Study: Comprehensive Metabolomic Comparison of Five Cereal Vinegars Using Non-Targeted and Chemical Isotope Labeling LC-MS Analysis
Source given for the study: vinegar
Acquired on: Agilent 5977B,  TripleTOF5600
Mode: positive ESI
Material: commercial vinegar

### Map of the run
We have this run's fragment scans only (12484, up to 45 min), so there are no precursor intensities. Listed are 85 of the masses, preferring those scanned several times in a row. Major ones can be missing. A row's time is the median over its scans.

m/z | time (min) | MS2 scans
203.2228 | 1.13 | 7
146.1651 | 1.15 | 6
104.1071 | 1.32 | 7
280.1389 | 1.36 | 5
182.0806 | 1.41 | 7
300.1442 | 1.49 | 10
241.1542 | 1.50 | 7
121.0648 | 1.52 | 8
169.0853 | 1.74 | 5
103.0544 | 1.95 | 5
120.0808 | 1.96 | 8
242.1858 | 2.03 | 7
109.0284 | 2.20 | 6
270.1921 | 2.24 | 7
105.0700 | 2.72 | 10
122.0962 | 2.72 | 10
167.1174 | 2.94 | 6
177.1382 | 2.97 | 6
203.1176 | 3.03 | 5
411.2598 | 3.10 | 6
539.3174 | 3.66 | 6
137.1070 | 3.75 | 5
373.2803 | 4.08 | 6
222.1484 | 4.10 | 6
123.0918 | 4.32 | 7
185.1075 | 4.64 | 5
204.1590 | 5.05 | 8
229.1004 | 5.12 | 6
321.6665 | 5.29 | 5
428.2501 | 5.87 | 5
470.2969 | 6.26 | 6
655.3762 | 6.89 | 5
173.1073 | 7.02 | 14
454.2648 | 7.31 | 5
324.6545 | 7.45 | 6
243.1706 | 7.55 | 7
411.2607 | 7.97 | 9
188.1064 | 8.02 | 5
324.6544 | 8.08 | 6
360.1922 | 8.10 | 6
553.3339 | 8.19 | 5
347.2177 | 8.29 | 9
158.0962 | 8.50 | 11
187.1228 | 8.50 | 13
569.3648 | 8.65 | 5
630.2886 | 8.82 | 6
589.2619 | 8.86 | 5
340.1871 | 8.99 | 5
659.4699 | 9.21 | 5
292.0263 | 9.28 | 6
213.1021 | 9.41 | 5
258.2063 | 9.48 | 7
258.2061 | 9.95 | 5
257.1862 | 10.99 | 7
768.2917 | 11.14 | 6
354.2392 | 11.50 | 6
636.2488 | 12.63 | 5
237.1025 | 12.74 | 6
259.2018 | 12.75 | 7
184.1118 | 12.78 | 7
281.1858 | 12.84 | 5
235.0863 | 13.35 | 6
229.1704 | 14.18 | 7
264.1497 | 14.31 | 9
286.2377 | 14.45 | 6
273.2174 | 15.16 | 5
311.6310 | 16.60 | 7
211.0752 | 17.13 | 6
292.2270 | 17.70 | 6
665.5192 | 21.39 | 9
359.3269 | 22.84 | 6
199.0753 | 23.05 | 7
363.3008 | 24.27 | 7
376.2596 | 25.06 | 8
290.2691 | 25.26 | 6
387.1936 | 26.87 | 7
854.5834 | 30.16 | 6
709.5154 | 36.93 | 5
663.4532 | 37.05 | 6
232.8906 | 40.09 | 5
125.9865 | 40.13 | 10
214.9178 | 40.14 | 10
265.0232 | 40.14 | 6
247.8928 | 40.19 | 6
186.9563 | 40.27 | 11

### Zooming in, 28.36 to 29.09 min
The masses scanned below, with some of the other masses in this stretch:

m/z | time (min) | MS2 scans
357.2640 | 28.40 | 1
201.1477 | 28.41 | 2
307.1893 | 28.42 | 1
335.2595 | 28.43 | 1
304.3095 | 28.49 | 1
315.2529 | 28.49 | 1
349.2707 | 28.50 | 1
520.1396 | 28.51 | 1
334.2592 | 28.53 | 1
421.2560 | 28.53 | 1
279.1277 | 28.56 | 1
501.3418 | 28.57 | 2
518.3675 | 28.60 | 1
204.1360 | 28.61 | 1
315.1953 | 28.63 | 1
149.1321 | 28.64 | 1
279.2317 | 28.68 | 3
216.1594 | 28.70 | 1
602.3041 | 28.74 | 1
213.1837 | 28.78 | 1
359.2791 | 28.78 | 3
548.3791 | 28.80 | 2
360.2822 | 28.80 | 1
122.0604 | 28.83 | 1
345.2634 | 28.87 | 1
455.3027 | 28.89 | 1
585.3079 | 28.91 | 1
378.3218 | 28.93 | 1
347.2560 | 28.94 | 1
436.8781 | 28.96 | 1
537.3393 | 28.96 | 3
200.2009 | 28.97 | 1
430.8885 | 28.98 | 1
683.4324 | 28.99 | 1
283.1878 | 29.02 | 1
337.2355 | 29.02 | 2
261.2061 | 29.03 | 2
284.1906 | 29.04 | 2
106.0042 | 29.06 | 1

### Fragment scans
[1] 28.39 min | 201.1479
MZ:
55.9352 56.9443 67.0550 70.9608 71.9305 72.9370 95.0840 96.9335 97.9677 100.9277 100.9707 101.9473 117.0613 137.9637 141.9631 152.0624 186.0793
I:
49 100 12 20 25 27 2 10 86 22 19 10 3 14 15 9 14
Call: Likely inorganic or metal-containing ion.

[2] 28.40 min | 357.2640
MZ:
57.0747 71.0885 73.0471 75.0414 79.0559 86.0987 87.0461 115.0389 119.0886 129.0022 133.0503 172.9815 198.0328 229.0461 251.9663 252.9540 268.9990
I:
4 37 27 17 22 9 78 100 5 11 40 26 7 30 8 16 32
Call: Tentative composition C20H37O5+.

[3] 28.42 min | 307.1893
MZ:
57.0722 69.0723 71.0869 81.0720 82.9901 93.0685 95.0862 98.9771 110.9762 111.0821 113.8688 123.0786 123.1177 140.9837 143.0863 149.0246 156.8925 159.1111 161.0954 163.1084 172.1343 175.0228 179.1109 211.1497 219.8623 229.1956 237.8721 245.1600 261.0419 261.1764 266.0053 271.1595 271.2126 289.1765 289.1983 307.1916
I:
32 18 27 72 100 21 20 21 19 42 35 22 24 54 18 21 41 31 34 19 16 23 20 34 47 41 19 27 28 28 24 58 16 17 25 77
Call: Tentative composition C18H27O4+. This spectrum alone may not be enough to confirm it. Much of the strong signal is not assigned to this ion.

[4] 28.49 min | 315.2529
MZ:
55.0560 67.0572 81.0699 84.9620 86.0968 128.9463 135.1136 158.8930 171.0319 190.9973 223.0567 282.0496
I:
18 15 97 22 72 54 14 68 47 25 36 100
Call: Small ions: 86.0968 C5H12N+, 81.0699 C6H9+. Possible markers: 86.0968 (leucine or isoleucine immonium). No formula scored well. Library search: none.

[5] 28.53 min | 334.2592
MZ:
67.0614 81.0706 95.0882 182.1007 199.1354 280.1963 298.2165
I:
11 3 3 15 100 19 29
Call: No formula scored well. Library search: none.

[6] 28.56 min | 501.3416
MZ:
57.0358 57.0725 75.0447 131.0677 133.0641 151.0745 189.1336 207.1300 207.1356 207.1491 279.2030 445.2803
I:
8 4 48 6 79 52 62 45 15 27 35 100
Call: Losses from the precursor: C4H8 to 445.2803. Small ions: 75.0447 C3H7O2+. No formula scored well. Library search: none.

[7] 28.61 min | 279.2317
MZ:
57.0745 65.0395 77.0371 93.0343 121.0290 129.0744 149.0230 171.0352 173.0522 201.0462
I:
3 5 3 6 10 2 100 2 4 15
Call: Tentative composition C18H31O2+. This spectrum alone may not be enough to confirm it. Much of the strong signal is not assigned to this ion.

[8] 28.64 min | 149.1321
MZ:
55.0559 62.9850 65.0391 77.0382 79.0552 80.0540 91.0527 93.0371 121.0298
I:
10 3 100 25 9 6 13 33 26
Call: Tentative composition C11H17+.
Assigned peaks:
  65.0391 C5H5+ (C6H12 lost)
  77.0382 C6H5+ (C5H12 lost)
  79.0552 C6H7+ (C5H10 lost)

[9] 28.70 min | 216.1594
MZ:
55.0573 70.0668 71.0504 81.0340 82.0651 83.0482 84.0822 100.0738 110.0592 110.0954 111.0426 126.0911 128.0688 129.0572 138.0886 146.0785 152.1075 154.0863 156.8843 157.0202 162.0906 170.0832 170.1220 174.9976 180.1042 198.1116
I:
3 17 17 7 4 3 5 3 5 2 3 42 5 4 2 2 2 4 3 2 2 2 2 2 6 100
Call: Tentative composition C11H22NO3+.

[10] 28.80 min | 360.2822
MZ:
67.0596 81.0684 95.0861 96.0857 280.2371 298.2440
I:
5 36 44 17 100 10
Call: Tentative composition C20H39O5+. The selected precursor is its M+1 isotope peak.

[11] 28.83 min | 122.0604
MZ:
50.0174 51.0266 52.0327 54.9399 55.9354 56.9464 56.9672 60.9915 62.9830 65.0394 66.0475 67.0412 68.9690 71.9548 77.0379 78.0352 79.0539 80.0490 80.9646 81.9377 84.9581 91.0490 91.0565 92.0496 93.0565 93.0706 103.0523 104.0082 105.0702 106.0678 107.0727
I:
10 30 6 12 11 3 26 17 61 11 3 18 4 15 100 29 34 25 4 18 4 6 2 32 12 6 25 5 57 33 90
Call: Losses from the precursor: CH2O to 92.0496, C2H2O to 80.0490, HNCO to 79.0539, CH3NO to 77.0379. Small ions: 92.0496 C6H6N+, 79.0539 C6H7+, 65.0394 C5H5+. No formula scored well. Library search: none.

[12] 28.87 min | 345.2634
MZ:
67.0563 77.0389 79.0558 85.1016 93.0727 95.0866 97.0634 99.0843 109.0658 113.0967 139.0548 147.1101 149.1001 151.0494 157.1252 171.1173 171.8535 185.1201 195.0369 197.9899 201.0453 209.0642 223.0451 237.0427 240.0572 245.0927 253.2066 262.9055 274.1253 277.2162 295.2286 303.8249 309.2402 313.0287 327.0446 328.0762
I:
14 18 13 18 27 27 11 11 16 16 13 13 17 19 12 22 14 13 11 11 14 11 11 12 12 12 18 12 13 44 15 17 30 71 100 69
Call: Tentative composition C19H37O5+. Much of the strong signal is not assigned to this ion.

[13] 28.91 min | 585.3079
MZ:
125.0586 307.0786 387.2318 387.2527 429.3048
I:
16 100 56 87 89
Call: Formula candidates: C30H49O9S+ 0.23; C30H51O7P2+ 0.11. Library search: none.

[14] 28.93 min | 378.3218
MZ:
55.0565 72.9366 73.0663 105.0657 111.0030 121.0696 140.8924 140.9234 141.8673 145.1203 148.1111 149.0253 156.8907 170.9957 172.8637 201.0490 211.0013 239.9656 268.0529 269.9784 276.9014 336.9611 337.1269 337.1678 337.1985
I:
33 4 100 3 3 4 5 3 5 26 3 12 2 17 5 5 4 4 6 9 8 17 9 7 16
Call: Composition C20H44NO5+; not identified further. A better scan would help confirm this. Much of the strong signal is not assigned to this ion.

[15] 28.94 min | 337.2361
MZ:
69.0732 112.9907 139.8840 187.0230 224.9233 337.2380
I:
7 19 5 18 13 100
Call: Tentative composition C18H34NaO4+. Another ion of the same compound would help confirm this.

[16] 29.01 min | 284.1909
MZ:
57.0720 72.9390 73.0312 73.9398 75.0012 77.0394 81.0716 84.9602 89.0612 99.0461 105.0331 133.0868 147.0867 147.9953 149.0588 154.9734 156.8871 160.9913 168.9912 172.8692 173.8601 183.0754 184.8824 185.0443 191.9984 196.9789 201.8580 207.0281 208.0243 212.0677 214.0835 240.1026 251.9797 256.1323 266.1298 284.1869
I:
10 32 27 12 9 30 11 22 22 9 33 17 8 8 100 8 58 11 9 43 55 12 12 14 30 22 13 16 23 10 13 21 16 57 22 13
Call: Small ions: 77.0394 C6H5+. No formula scored well. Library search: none.

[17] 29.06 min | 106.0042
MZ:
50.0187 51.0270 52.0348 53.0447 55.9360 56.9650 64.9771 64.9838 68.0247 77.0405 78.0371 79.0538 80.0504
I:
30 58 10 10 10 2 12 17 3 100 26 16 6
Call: No formula scored well. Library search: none.

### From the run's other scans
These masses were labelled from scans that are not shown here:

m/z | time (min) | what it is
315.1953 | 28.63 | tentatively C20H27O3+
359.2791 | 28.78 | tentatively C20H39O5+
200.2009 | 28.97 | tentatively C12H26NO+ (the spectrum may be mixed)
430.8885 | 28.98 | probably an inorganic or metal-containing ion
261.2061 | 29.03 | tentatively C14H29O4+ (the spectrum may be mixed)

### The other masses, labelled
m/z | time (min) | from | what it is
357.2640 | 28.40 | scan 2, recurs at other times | tentatively C20H37O5+ (perhaps background, or a peak's tail)
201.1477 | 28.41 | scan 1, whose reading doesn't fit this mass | unassigned
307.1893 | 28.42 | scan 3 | tentatively C18H27O4+ (the spectrum may be mixed)
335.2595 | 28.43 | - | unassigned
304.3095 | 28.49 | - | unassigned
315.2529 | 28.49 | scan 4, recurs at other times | unassigned (perhaps background, or a peak's tail)
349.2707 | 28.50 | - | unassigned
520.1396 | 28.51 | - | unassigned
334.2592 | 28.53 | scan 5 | unassigned
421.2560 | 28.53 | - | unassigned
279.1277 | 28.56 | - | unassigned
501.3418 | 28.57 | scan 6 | unassigned
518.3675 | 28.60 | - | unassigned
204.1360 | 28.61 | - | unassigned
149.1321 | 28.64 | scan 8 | tentatively C11H17+
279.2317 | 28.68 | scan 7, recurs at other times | tentatively C18H31O2+ (the spectrum may be mixed) (perhaps background, or a peak's tail)
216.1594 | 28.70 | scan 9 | tentatively C11H22NO3+
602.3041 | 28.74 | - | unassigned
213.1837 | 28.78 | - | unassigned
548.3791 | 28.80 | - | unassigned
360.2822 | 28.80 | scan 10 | perhaps an isotope peak of C20H39O5+
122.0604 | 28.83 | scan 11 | unassigned
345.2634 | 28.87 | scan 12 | tentatively C19H37O5+ (the spectrum may be mixed)
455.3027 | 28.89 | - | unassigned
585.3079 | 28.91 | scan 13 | unassigned
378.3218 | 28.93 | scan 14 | probably C20H44NO5+ (the spectrum may be mixed)
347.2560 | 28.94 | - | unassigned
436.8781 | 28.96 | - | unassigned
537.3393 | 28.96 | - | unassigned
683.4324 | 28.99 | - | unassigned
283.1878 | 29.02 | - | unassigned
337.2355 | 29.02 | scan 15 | tentatively C18H34NaO4+
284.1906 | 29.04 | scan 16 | unassigned
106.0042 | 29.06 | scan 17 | unassigned